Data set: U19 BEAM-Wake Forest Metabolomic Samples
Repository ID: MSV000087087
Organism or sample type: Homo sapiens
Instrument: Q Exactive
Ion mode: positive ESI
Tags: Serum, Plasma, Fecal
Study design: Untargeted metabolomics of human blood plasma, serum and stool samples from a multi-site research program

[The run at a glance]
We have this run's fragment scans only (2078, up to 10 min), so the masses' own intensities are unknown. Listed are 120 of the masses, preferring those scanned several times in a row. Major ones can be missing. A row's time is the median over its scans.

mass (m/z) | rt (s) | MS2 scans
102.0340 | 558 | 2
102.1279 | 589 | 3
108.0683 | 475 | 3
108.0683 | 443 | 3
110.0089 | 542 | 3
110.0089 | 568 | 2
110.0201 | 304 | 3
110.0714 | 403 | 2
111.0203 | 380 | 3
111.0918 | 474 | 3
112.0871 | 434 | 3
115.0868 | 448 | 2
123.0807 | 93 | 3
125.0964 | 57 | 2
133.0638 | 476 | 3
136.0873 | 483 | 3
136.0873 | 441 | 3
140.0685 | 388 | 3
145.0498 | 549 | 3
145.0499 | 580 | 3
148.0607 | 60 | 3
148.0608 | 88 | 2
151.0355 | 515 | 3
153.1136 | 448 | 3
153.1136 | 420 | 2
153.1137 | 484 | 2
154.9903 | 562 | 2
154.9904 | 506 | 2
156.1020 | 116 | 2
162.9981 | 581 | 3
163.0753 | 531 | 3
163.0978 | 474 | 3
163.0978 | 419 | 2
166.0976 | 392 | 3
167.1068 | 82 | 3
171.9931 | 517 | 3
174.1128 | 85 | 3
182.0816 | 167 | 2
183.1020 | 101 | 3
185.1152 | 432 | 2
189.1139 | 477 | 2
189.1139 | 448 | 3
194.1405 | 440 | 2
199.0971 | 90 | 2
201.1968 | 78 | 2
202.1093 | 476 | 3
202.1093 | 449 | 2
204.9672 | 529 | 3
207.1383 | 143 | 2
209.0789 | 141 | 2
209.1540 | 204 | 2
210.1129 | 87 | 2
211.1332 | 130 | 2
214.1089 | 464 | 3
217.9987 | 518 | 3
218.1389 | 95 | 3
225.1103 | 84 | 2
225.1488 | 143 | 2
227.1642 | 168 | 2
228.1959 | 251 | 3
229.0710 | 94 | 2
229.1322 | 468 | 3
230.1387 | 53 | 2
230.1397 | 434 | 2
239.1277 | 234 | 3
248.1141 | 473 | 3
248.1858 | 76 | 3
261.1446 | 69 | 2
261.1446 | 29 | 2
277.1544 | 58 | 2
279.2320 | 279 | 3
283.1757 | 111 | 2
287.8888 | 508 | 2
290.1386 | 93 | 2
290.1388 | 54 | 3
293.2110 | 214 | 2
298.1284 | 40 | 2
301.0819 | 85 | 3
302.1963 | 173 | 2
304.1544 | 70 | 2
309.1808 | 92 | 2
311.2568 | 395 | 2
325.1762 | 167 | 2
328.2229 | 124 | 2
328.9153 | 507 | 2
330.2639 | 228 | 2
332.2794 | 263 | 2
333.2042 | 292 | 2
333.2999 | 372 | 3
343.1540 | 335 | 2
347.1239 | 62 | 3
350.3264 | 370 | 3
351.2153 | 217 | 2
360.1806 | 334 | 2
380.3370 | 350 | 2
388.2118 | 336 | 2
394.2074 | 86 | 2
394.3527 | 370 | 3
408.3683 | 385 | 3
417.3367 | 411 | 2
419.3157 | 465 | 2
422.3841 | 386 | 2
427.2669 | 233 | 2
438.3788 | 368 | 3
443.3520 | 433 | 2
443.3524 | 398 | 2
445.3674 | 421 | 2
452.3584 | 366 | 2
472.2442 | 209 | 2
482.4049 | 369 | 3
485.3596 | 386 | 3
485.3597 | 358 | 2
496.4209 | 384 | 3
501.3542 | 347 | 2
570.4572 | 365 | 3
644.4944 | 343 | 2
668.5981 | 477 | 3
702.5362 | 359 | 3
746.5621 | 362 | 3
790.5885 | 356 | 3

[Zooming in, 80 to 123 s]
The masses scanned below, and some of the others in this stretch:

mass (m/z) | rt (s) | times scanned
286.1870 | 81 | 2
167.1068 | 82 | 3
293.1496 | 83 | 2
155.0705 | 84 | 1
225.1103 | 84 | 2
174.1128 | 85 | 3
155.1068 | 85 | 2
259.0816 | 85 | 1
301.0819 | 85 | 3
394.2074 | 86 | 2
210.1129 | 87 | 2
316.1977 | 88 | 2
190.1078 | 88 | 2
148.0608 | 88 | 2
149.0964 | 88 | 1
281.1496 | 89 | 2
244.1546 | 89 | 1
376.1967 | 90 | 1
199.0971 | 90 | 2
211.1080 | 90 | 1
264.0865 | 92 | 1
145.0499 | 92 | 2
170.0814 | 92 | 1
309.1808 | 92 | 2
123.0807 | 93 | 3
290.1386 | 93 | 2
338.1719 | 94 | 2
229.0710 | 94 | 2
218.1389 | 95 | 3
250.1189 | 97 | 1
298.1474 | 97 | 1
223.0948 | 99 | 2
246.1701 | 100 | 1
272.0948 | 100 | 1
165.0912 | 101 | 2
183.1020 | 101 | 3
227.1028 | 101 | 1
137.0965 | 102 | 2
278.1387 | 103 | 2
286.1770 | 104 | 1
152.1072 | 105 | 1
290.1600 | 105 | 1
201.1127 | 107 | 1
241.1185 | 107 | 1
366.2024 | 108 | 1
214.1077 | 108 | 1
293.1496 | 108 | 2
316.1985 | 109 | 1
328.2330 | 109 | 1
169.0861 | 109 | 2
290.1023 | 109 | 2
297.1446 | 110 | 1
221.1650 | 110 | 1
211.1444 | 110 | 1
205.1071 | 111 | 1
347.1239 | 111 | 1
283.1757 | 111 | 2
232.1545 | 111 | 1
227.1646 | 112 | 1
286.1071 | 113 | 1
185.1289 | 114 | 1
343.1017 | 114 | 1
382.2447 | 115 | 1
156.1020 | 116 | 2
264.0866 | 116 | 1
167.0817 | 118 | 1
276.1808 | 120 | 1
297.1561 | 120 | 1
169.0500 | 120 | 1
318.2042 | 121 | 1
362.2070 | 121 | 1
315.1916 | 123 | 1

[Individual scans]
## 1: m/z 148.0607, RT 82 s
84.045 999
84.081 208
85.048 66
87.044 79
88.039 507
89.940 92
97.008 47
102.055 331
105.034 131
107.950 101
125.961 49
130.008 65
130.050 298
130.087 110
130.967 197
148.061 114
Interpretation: glutamic acid, NC(CCC(=O)O)C(=O)O; C5H9NO4, [M+H]+. No standard was run. (p = 0.93).
Annotated peaks:
- m/z 148.061 C5H10NO4+ precursor
- m/z 130.050 C5H8NO3+ (loss of H2O)
- m/z 102.055 C4H8NO2+ (loss of CH2O2)
- m/z 88.039 C3H6NO2+ (loss of C2H4O2)
- m/z 87.044 C4H7O2+ (loss of CH3NO2)
- m/z 84.045 C4H6NO+ (loss of CH2O2 + H2O)
Chance of each structure for C5H9NO4 [M+H]+:
- glutamic acid, NC(CCC(=O)O)C(=O)O: 93%
- not listed: 7%

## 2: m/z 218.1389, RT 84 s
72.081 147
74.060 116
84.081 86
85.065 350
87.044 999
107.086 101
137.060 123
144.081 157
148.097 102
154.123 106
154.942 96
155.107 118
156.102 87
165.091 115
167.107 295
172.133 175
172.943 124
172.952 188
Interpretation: Ion formula C10H20NO4+; adduct and structure open. (p = 1.00).
Annotated peaks:
- m/z 172.133 C9H18NO2+ (loss of CH2O2)
- m/z 165.091 C10H13O2+ (loss of 2 H2O + NH3)
- m/z 156.102 C8H14NO2+ (loss of C2H6O2)
- m/z 155.107 C9H15O2+ (loss of CH5NO2)
- m/z 154.123 C9H16NO+ (loss of CH2O2 + H2O)
- m/z 148.097 C6H14NO3+ (loss of C4H6O)
- m/z 137.060 C8H9O2+
- m/z 107.086 C8H11+
- m/z 87.044 C4H7O2+
- m/z 85.065 C5H9O+
- m/z 84.081 C5H10N+
- m/z 74.060 C3H8NO+
- m/z 72.081 C4H10N+

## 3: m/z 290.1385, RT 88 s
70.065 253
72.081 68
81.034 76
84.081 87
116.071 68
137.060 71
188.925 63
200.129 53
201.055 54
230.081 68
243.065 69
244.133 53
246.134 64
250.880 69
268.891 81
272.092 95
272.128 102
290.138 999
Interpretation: Ion formula C16H20NO4+; adduct and structure open. (p = 0.98).
Annotated peaks:
- m/z 290.138 C16H20NO4+ precursor
- m/z 272.128 C16H18NO3+ (loss of H2O)
- m/z 244.133 C15H18NO2+ (loss of CH2O2)
- m/z 230.081 C13H12NO3+ (loss of C3H8O)
- m/z 201.055 C12H9O3+ (loss of C4H11NO)
- m/z 137.060 C8H9O2+
- m/z 116.071 C5H10NO2+
- m/z 84.081 C5H10N+
- m/z 81.034 C5H5O+
- m/z 72.081 C4H10N+
- m/z 70.065 C4H8N+

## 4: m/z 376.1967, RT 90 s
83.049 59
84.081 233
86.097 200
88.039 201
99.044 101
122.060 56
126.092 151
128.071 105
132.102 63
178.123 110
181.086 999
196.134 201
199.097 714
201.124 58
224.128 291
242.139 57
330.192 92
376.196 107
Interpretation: Best ion formula, uncertain: C17H30NO8+. (p = 0.66).
Annotated peaks:
- m/z 376.196 C17H30NO8+ precursor
- m/z 330.192 C16H28NO6+ (loss of CH2O2)
- m/z 242.139 C12H20NO4+
- m/z 224.128 C12H18NO3+
- m/z 199.097 C10H15O4+
- m/z 196.134 C11H18NO2+
- m/z 181.086 C10H13O3+
- m/z 178.123 C11H16NO+
- m/z 99.044 C5H7O2+
- m/z 83.049 C5H7O+

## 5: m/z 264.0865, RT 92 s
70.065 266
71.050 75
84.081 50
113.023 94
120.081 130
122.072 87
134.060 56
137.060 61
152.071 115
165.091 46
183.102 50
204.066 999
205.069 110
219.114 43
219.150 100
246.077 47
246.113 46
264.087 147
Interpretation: C13H14NO5+; most likely C13H13NO5 as [M+H]+. No structure assigned. (p = 0.77).
Annotated peaks:
- m/z 264.087 C13H14NO5+ precursor
- m/z 246.077 C13H12NO4+ (loss of H2O)
- m/z 204.066 C11H10NO3+ (loss of C2H4O2)
- m/z 165.091 C10H13O2+ (loss of C3HNO3)
- m/z 152.071 C8H10NO2+
- m/z 137.060 C8H9O2+
- m/z 134.060 C8H8NO+
- m/z 120.081 C8H10N+
- m/z 113.023 C5H5O3+
- m/z 84.081 C5H10N+
- m/z 71.050 C4H7O+
- m/z 70.065 C4H8N+

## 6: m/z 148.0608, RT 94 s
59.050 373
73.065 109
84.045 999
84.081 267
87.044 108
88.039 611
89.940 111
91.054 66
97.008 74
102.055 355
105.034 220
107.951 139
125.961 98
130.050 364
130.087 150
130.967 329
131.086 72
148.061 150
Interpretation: glutamic acid, NC(CCC(=O)O)C(=O)O; C5H9NO4, [M+H]+. No standard was run. (p = 0.91).
Annotated peaks:
- m/z 148.061 C5H10NO4+ precursor
- m/z 130.050 C5H8NO3+ (loss of H2O)
- m/z 102.055 C4H8NO2+ (loss of CH2O2)
- m/z 88.039 C3H6NO2+ (loss of C2H4O2)
- m/z 87.044 C4H7O2+ (loss of CH3NO2)
- m/z 84.045 C4H6NO+ (loss of CH2O2 + H2O)
- m/z 73.065 C4H9O+ (loss of CHNO3)
- m/z 59.050 C3H7O+ (loss of C2H3NO3)
Chance of each structure for C5H9NO4 [M+H]+:
- glutamic acid, NC(CCC(=O)O)C(=O)O: 91%
- not listed: 9%

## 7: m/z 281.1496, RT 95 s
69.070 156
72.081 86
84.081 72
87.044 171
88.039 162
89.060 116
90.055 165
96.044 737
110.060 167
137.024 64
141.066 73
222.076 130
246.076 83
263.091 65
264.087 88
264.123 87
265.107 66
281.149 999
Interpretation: Best ion formula, uncertain: C14H21N2O4+. (p = 0.59).
Annotated peaks:
- m/z 281.149 C14H21N2O4+ precursor
- m/z 264.123 C14H18NO4+ (loss of NH3)
- m/z 222.076 C11H12NO4+ (loss of C3H9N)
- m/z 141.066 C6H9N2O2+
- m/z 137.024 C7H5O3+
- m/z 110.060 C6H8NO+
- m/z 96.044 C5H6NO+
- m/z 90.055 C3H8NO2+
- m/z 88.039 C3H6NO2+
- m/z 87.044 C4H7O2+
- m/z 84.081 C5H10N+
- m/z 72.081 C4H10N+
- m/z 69.070 C5H9+

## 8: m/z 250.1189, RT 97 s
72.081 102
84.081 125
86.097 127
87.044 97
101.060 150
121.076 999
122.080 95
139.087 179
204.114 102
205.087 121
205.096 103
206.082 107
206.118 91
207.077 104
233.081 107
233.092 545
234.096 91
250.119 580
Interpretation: Ion formula C12H16N3O3+; adduct and structure open. (p = 0.95).
Annotated peaks:
- m/z 250.119 C12H16N3O3+ precursor
- m/z 233.092 C12H13N2O3+ (loss of NH3)
- m/z 207.077 C10H11N2O3+ (loss of C2H5N)
- m/z 206.082 C11H12NO3+ (loss of CH4N2)
- m/z 204.114 C11H14N3O+ (loss of CH2O2)
- m/z 139.087 C7H11N2O+
- m/z 121.076 C7H9N2+
- m/z 101.060 C5H9O2+
- m/z 87.044 C4H7O2+
- m/z 86.097 C5H12N+
- m/z 84.081 C5H10N+
- m/z 72.081 C4H10N+

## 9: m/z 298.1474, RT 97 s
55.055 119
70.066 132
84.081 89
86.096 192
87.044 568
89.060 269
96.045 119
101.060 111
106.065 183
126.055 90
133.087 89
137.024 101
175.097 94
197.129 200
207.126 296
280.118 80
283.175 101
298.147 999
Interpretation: Formula candidates: C15H24NO3S+ 0.59. The first would be C15H23NO3S as [M+H]+. Under C15H24NO3S+: assigned product ions: 137.024 C7H5O3+, 126.055 C6H8NO2+, 106.065 C7H8N+, 101.060 C5H9O2+, 96.045 C5H6NO+, 87.044 C4H7O2+, 86.096 C5H12N+, 84.081 C5H10N+, 70.066 C4H8N+, 55.055 C4H7+. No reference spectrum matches.

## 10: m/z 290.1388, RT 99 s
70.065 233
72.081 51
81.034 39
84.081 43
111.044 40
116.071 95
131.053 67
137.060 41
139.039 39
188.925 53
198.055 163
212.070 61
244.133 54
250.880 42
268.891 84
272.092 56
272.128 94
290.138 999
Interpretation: Ion formula C16H20NO4+; adduct and structure open. (p = 0.93).
Annotated peaks:
- m/z 290.138 C16H20NO4+ precursor
- m/z 272.128 C16H18NO3+ (loss of H2O)
- m/z 244.133 C15H18NO2+ (loss of CH2O2)
- m/z 212.070 C13H10NO2+
- m/z 139.039 C7H7O3+
- m/z 137.060 C8H9O2+
- m/z 116.071 C5H10NO2+
- m/z 111.044 C6H7O2+
- m/z 84.081 C5H10N+
- m/z 81.034 C5H5O+
- m/z 72.081 C4H10N+
- m/z 70.065 C4H8N+

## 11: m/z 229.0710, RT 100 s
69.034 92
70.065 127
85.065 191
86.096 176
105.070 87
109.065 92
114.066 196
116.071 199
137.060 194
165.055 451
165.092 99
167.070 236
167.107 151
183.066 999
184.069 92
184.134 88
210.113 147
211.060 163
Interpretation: Level 4: C10H12O6 | [M+H]+.
Annotated peaks:
- m/z 211.060 C10H11O5+ (loss of H2O)
- m/z 183.066 C9H11O4+ (loss of CH2O2)
- m/z 167.070 C9H11O3+ (loss of CH2O3)
- m/z 165.055 C9H9O3+ (loss of CH2O2 + H2O)
- m/z 137.060 C8H9O2+ (loss of C2H4O4)
- m/z 109.065 C7H9O+
- m/z 105.070 C8H9+
- m/z 85.065 C5H9O+
- m/z 69.034 C4H5O+

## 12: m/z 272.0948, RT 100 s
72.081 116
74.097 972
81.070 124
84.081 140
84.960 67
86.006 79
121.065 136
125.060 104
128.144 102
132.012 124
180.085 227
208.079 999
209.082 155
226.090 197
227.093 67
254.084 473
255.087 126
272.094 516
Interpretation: C12H18NO4S+; most likely C12H17NO4S as [M+H]+. No structure assigned. (p = 0.79).
Annotated peaks:
- m/z 272.094 C12H18NO4S+ precursor
- m/z 254.084 C12H16NO3S+ (loss of H2O)
- m/z 226.090 C11H16NO2S+ (loss of CH2O2)
- m/z 208.079 C11H14NOS+ (loss of CH2O2 + H2O)
- m/z 180.085 C10H14NS+ (loss of C2H4O4)
- m/z 132.012 C4H6NO2S+
- m/z 125.060 C7H9O2+
- m/z 121.065 C8H9O+
- m/z 86.006 C3H4NS+
- m/z 84.081 C5H10N+
- m/z 81.070 C6H9+
- m/z 74.097 C4H12N+
- m/z 72.081 C4H10N+
Chance of each structure for C12H17NO4S [M+H]+:
- Nc1cc(CCCC(=O)O)sc1CCCC(=O)O: 38%
- not listed: 62%

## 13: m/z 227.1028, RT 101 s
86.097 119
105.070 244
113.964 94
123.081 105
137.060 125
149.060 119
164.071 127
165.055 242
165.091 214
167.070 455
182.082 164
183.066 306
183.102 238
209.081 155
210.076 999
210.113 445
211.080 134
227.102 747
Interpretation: Tentatively Porphobilinogen, NCc1[nH]cc(CCC(=O)O)c1CC(=O)O (C10H14N2O4, [M+H]+). (p = 0.63).
Annotated peaks:
- m/z 227.102 C10H15N2O4+ precursor
- m/z 210.076 C10H12NO4+ (loss of NH3)
- m/z 183.066 C9H11O4+ (loss of CH4N2)
- m/z 182.082 C9H12NO3+ (loss of CH3NO)
- m/z 167.070 C9H11O3+ (loss of CH4N2O)
- m/z 165.055 C9H9O3+ (loss of CH6N2O)
- m/z 164.071 C9H10NO2+ (loss of CH5NO2)
- m/z 149.060 C9H9O2+ (loss of CH6N2O2)
- m/z 137.060 C8H9O2+ (loss of C2H6N2O2)
- m/z 123.081 C8H11O+
- m/z 105.070 C8H9+
- m/z 86.097 C5H12N+
Chance of each structure for C10H14N2O4 [M+H]+:
- Porphobilinogen, NCc1[nH]cc(CCC(=O)O)c1CC(=O)O: 63%
- not listed: 37%

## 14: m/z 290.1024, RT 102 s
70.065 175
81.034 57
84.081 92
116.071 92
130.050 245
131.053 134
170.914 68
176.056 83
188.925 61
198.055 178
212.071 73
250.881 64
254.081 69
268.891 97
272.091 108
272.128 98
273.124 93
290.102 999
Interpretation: Ion formula C15H16NO5+; adduct and structure open. (p = 0.97).
Annotated peaks:
- m/z 290.102 C15H16NO5+ precursor
- m/z 272.091 C15H14NO4+ (loss of H2O)
- m/z 254.081 C15H12NO3+ (loss of 2 H2O)
- m/z 212.071 C13H10NO2+ (loss of C2H6O3)
- m/z 198.055 C12H8NO2+ (loss of C3H8O3)
- m/z 176.056 C6H10NO5+
- m/z 130.050 C5H8NO3+
- m/z 116.071 C5H10NO2+
- m/z 84.081 C5H10N+
- m/z 81.034 C5H5O+
- m/z 70.065 C4H8N+

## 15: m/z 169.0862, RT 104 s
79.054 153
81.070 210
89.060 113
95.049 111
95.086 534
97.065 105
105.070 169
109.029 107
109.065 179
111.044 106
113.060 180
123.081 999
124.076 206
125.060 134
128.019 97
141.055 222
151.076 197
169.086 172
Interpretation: Ion formula C9H13O3+; adduct and structure open. (p = 1.00).
Annotated peaks:
- m/z 169.086 C9H13O3+ precursor
- m/z 151.076 C9H11O2+ (loss of H2O)
- m/z 141.055 C7H9O3+ (loss of C2H4)
- m/z 125.060 C7H9O2+ (loss of C2H4O)
- m/z 123.081 C8H11O+ (loss of CH2O2)
- m/z 113.060 C6H9O2+ (loss of C3H4O)
- m/z 111.044 C6H7O2+ (loss of C3H6O)
- m/z 109.065 C7H9O+ (loss of C2H4O2)
- m/z 109.029 C6H5O2+ (loss of C3H8O)
- m/z 105.070 C8H9+ (loss of CH2O2 + H2O)
- m/z 97.065 C6H9O+ (loss of C3H4O2)
- m/z 95.086 C7H11+ (loss of C2H2O3)
- m/z 95.049 C6H7O+ (loss of C3H6O2)
- m/z 89.060 C4H9O2+ (loss of C5H4O)
- m/z 81.070 C6H9+ (loss of C3H4O3)
- m/z 79.054 C6H7+ (loss of C3H6O3)

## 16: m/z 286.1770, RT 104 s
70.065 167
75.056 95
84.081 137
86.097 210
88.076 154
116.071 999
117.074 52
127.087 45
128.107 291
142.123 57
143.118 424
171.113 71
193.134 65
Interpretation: C13H24N3O4+; most likely C13H23N3O4 as [M+H]+. No structure assigned. (p = 0.93).
Annotated peaks:
- m/z 193.134 C11H17N2O+ (loss of C2H7NO3)
- m/z 171.113 C8H15N2O2+
- m/z 143.118 C7H15N2O+
- m/z 142.123 C8H16NO+
- m/z 128.107 C7H14NO+
- m/z 127.087 C6H11N2O+
- m/z 116.071 C5H10NO2+
- m/z 88.076 C4H10NO+
- m/z 86.097 C5H12N+
- m/z 84.081 C5H10N+
- m/z 75.056 C2H7N2O+
- m/z 70.065 C4H8N+
Chance of each structure for C13H23N3O4 [M+H]+:
- Gly-Ile-Pro, CCC(C)C(NC(=O)CN)C(=O)N1CCCC1C(=O)O: 46%
- Gly-Leu-Pro, CC(C)CC(NC(=O)CN)C(=O)N1CCCC1C(=O)O: 4%
- not listed: 50%

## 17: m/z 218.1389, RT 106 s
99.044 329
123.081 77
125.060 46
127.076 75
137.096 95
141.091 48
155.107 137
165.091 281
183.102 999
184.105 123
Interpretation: C10H20NO4+; most likely C10H16O4 as [M+NH4]+. No structure assigned. (p = 0.99).
Annotated peaks:
- m/z 183.102 C10H15O3+ (loss of H2O + NH3)
- m/z 165.091 C10H13O2+ (loss of 2 H2O + NH3)
- m/z 155.107 C9H15O2+ (loss of CH5NO2)
- m/z 141.091 C8H13O2+ (loss of C2H7NO2)
- m/z 137.096 C9H13O+
- m/z 127.076 C7H11O2+ (loss of C3H9NO2)
- m/z 125.060 C7H9O2+
- m/z 123.081 C8H11O+
- m/z 99.044 C5H7O2+
Chance of each structure for C10H16O4 [M+NH4]+:
- 6,9-dioxo-decanoic acid, CC(=O)CCC(=O)CCCCC(=O)O: 18%
- not listed: 82%

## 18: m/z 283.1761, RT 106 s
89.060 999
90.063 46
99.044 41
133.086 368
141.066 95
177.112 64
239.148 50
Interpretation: Level 3: C12H26O7 | [M+H]+ | Hexaethylene glycol or isomer | C(O)COCCOCCOCCOCCOCCO.
Annotated peaks:
- m/z 239.148 C10H23O6+ (loss of C2H4O)
- m/z 177.112 C8H17O4+
- m/z 133.086 C6H13O3+
- m/z 89.060 C4H9O2+

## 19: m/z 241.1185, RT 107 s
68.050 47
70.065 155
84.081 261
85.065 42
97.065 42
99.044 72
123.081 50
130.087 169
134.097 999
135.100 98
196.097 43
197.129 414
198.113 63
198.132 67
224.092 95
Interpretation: C11H17N2O4+; most likely C11H16N2O4 as [M+H]+. No structure assigned. (p = 0.87).
Annotated peaks:
- m/z 224.092 C11H14NO4+ (loss of NH3)
- m/z 198.113 C10H16NO3+ (loss of HNCO)
- m/z 197.129 C10H17N2O2+ (loss of CO2)
- m/z 196.097 C10H14NO3+ (loss of CH3NO)
- m/z 134.097 C9H12N+
- m/z 130.087 C6H12NO2+
- m/z 123.081 C8H11O+
- m/z 99.044 C5H7O2+
- m/z 97.065 C6H9O+
- m/z 85.065 C5H9O+
- m/z 84.081 C5H10N+
- m/z 70.065 C4H8N+
- m/z 68.050 C4H6N+
Chance of each structure for C11H16N2O4 [M+H]+:
- NC(CCCCn1cccc1C(=O)O)C(=O)O (in silico): 12%
- not listed: 88%

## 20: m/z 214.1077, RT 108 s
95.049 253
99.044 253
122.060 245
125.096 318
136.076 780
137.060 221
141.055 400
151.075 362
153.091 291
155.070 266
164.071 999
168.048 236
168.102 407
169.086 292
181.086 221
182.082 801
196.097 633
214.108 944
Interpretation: Ion formula C10H16NO4+; adduct and structure open. (p = 1.00).
Annotated peaks:
- m/z 214.108 C10H16NO4+ precursor
- m/z 196.097 C10H14NO3+ (loss of H2O)
- m/z 182.082 C9H12NO3+ (loss of CH4O)
- m/z 169.086 C9H13O3+ (loss of CH3NO)
- m/z 168.102 C9H14NO2+ (loss of CH2O2)
- m/z 164.071 C9H10NO2+
- m/z 155.070 C8H11O3+ (loss of C2H5NO)
- m/z 153.091 C9H13O2+ (loss of CH3NO2)
- m/z 151.075 C9H11O2+ (loss of CH5NO2)
- m/z 141.055 C7H9O3+ (loss of C3H7NO)
- m/z 137.060 C8H9O2+ (loss of C2H7NO2)
- m/z 136.076 C8H10NO+ (loss of C2H6O3)
- m/z 125.096 C8H13O+ (loss of C2H3NO3)
- m/z 122.060 C7H8NO+ (loss of C3H8O3)
- m/z 99.044 C5H7O2+
- m/z 95.049 C6H7O+

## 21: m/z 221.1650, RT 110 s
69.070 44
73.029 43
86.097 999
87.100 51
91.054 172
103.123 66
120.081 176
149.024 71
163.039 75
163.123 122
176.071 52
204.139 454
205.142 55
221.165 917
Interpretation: C13H21N2O+; most likely C13H20N2O as [M+H]+. No structure assigned. (p = 0.96). Class: Benzene and substituted derivatives.
Annotated peaks:
- m/z 221.165 C13H21N2O+ precursor
- m/z 204.139 C13H18NO+ (loss of NH3)
- m/z 163.123 C10H15N2+ (loss of C3H6O)
- m/z 120.081 C8H10N+
- m/z 103.123 C5H15N2+
- m/z 91.054 C7H7+
- m/z 86.097 C5H12N+
- m/z 69.070 C5H9+
Chance of each structure for C13H20N2O [M+H]+:
- N-(5-aminopentyl)-2-phenylacetamide, NCCCCCNC(=O)Cc1ccccc1 (in silico): 23%
- not listed: 77%

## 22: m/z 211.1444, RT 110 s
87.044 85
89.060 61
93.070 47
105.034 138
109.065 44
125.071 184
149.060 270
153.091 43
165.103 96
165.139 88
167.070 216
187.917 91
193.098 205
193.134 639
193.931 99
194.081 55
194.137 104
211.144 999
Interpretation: Ion formula C11H19N2O2+; adduct and structure open. (p = 1.00).
Annotated peaks:
- m/z 211.144 C11H19N2O2+ precursor
- m/z 193.134 C11H17N2O+ (loss of H2O)
- m/z 165.139 C10H17N2+ (loss of CH2O2)
- m/z 165.103 C9H13N2O+ (loss of C2H6O)
- m/z 153.091 C9H13O2+ (loss of C2H6N2)
- m/z 125.071 C6H9N2O+ (loss of C5H10O)
- m/z 109.065 C7H9O+
- m/z 105.034 C7H5O+
- m/z 93.070 C7H9+
- m/z 87.044 C4H7O2+

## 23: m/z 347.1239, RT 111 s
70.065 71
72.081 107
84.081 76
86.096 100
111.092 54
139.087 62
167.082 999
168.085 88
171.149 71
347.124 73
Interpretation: Best ion formula, uncertain: C17H19N2O6+. The call may need more than this one scan. (p = 0.51).
Annotated peaks:
- m/z 347.124 C17H19N2O6+ precursor
- m/z 167.082 C8H11N2O2+
- m/z 139.087 C7H11N2O+
- m/z 111.092 C6H11N2+
- m/z 86.096 C5H12N+
- m/z 84.081 C5H10N+
- m/z 72.081 C4H10N+
- m/z 70.065 C4H8N+

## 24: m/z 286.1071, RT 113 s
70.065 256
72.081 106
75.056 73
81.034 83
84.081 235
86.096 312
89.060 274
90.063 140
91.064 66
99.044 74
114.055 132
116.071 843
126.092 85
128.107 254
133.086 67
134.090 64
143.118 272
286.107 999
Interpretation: Formula candidates: C16H16NO4+ 0.61; C8H20N3O6S+ 0.38. The first would be C16H15NO4 as [M+H]+. Under C16H16NO4+: assigned product ions: 116.071 C5H10NO2+, 114.055 C5H8NO2+, 99.044 C5H7O2+, 84.081 C5H10N+, 81.034 C5H5O+, 72.081 C4H10N+, 70.065 C4H8N+. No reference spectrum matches.

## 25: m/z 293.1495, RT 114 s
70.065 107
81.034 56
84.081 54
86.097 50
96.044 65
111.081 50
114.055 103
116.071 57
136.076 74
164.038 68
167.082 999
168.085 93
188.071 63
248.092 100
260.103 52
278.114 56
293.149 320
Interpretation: Best ion formula, uncertain: C15H21N2O4+. (p = 0.81).
Annotated peaks:
- m/z 293.149 C15H21N2O4+ precursor
- m/z 248.092 C13H14NO4+ (loss of C2H7N)
- m/z 188.071 C11H10NO2+
- m/z 167.082 C8H11N2O2+
- m/z 136.076 C8H10NO+
- m/z 116.071 C5H10NO2+
- m/z 114.055 C5H8NO2+
- m/z 111.081 C7H11O+
- m/z 96.044 C5H6NO+
- m/z 86.097 C5H12N+
- m/z 84.081 C5H10N+
- m/z 81.034 C5H5O+
- m/z 70.065 C4H8N+

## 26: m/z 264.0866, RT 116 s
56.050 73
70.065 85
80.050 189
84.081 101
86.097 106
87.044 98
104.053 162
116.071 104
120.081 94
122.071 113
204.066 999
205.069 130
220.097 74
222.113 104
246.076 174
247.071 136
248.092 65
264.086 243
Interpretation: C13H14NO5+; most likely C13H13NO5 as [M+H]+. No structure assigned. (p = 0.72).
Annotated peaks:
- m/z 264.086 C13H14NO5+ precursor
- m/z 246.076 C13H12NO4+ (loss of H2O)
- m/z 220.097 C12H14NO3+ (loss of CO2)
- m/z 204.066 C11H10NO3+ (loss of C2H4O2)
- m/z 120.081 C8H10N+
- m/z 116.071 C5H10NO2+
- m/z 87.044 C4H7O2+
- m/z 84.081 C5H10N+
- m/z 80.050 C5H6N+
- m/z 70.065 C4H8N+
- m/z 56.050 C3H6N+

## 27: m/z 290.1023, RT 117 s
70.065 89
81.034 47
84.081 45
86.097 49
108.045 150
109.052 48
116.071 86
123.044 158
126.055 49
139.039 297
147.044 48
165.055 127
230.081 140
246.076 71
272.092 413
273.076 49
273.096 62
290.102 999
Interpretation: Ion formula C15H16NO5+; adduct and structure open. (p = 0.99).
Annotated peaks:
- m/z 290.102 C15H16NO5+ precursor
- m/z 273.076 C15H13O5+ (loss of NH3)
- m/z 272.092 C15H14NO4+ (loss of H2O)
- m/z 246.076 C13H12NO4+ (loss of C2H4O)
- m/z 230.081 C13H12NO3+ (loss of C2H4O2)
- m/z 165.055 C9H9O3+
- m/z 147.044 C9H7O2+
- m/z 139.039 C7H7O3+
- m/z 126.055 C6H8NO2+
- m/z 123.044 C7H7O2+
- m/z 116.071 C5H10NO2+
- m/z 109.052 C6H7NO+•
- m/z 108.045 C6H6NO+
- m/z 84.081 C5H10N+
- m/z 81.034 C5H5O+
- m/z 70.065 C4H8N+

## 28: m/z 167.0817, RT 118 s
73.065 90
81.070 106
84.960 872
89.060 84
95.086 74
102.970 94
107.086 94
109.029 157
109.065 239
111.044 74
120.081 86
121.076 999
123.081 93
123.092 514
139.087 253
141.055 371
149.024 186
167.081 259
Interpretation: C8H11N2O2+; most likely C8H10N2O2 as [M+H]+. No structure assigned. (p = 0.84).
Annotated peaks:
- m/z 167.081 C8H11N2O2+ precursor
- m/z 139.087 C7H11N2O+ (loss of CO)
- m/z 123.092 C7H11N2+ (loss of CO2)
- m/z 121.076 C7H9N2+ (loss of CH2O2)
- m/z 111.044 C6H7O2+ (loss of C2H4N2)
- m/z 109.065 C7H9O+ (loss of CH2N2O)
- m/z 109.029 C6H5O2+ (loss of C2H6N2)
- m/z 95.086 C7H11+ (loss of CN2O2)
- m/z 81.070 C6H9+ (loss of C2H2N2O2)
- m/z 73.065 C4H9O+ (loss of C4H2N2O)

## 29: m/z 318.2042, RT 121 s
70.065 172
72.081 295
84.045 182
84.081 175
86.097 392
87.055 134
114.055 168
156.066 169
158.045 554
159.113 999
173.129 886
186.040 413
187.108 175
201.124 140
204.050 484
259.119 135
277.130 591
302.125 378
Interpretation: C14H28N3O5+; most likely C14H27N3O5 as [M+H]+. No structure assigned. (p = 0.94).
Annotated peaks:
- m/z 201.124 C9H17N2O3+
- m/z 187.108 C8H15N2O3+
- m/z 173.129 C8H17N2O2+
- m/z 159.113 C7H15N2O2+
- m/z 158.045 C6H8NO4+
- m/z 156.066 C7H10NO3+
- m/z 114.055 C5H8NO2+
- m/z 87.055 C3H7N2O+
- m/z 86.097 C5H12N+
- m/z 84.081 C5H10N+
- m/z 84.045 C4H6NO+
- m/z 72.081 C4H10N+
- m/z 70.065 C4H8N+

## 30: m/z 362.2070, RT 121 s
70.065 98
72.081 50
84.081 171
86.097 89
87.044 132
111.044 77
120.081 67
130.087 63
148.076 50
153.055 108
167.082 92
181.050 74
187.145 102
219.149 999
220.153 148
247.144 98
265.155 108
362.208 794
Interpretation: Small ions: 167.082 C8H11N2O2+, 153.055 C8H9O3+, 130.087 C6H12NO2+, 120.081 C8H10N+, 111.044 C6H7O2+, 87.044 C4H7O2+, 86.097 C5H12N+, 84.081 C5H10N+, 72.081 C4H10N+, 70.065 C4H8N+. Formula candidates: C19H28N3O4+ 0.29. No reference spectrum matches.

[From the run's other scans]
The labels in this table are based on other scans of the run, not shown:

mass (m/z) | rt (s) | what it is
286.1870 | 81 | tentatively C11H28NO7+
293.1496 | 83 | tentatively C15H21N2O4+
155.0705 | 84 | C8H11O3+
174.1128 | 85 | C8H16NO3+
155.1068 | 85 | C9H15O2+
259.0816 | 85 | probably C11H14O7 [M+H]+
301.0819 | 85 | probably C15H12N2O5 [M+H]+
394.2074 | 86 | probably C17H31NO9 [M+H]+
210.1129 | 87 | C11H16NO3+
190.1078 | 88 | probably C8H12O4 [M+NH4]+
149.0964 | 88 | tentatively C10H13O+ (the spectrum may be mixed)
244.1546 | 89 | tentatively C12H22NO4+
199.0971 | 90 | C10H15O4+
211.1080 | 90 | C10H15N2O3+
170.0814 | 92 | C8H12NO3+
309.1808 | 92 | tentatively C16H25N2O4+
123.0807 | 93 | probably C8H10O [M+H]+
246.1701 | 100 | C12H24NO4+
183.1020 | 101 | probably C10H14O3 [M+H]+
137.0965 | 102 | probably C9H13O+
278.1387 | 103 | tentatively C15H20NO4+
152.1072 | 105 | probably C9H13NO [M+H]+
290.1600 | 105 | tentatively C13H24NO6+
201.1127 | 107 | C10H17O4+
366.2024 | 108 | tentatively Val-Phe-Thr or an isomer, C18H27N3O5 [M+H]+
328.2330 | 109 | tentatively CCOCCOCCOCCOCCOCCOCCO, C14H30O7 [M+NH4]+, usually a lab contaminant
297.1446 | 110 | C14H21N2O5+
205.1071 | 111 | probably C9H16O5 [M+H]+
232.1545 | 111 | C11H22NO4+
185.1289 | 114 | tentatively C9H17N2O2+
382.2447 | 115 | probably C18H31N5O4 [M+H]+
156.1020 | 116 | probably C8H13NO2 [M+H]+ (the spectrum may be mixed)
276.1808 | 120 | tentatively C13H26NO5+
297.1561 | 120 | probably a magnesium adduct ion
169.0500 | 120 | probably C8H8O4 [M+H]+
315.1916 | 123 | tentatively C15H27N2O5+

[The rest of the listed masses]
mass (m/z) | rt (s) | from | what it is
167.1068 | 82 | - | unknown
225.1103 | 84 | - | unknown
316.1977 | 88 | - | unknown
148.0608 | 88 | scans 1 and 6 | glutamic acid, C5H9NO4 [M+H]+
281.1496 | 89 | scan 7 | tentatively C14H21N2O4+
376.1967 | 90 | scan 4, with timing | probably [M+H-H2O]+ of the molecule that gives 394.2074 (C17H31NO9)
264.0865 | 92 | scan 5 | probably C13H13NO5 [M+H]+
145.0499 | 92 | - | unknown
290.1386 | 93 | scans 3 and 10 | C16H20NO4+
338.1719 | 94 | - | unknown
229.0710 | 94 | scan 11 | probably C10H12O6 [M+H]+
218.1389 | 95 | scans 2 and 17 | probably C10H16O4 [M+NH4]+
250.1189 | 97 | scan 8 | C12H16N3O3+
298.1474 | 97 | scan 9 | unknown
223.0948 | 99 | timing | probably [M+Na]+ of the molecule that gives 218.1389 (C10H16O4)
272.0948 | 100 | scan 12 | probably C12H17NO4S [M+H]+
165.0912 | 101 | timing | probably [M+H-H2O]+ of the molecule that gives 183.1020 (C10H14O3)
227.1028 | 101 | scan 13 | tentatively Porphobilinogen, C10H14N2O4 [M+H]+
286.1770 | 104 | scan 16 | probably C13H23N3O4 [M+H]+
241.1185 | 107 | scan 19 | probably C11H16N2O4 [M+H]+
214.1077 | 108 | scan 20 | C10H16NO4+
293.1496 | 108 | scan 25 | tentatively C15H21N2O4+
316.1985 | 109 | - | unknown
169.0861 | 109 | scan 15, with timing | probably [M+H-2H2O]+ of the molecule that gives 205.1071 (C9H16O5)
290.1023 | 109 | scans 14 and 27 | C15H16NO5+
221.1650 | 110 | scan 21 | probably C13H20N2O [M+H]+
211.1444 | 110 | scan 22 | C11H19N2O2+
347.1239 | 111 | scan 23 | tentatively C17H19N2O6+
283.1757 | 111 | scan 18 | tentatively Hexaethylene glycol or an isomer, C12H26O7 [M+H]+, usually a lab contaminant
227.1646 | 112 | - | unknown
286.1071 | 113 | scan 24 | unknown
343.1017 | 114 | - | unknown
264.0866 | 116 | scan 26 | probably C13H13NO5 [M+H]+
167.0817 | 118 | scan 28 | probably C8H10N2O2 [M+H]+
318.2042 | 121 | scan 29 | probably C14H27N3O5 [M+H]+
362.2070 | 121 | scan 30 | unknown

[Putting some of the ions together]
- At 86 s, 2 masses probably come from one molecule, C17H31NO9: 394.2074 [M+H]+ and 376.1967 [M+H-H2O]+.
- At 95 s, 2 masses probably come from one molecule, C10H16O4: 218.1389 [M+NH4]+ and 223.0948 [M+Na]+.
- At 101 s, 2 masses probably come from one molecule, C10H14O3: 183.1020 [M+H]+ and 165.0912 [M+H-H2O]+.
- At 111 s, 2 masses probably come from one molecule, C9H16O5: 205.1071 [M+H]+ and 169.0861 [M+H-2H2O]+.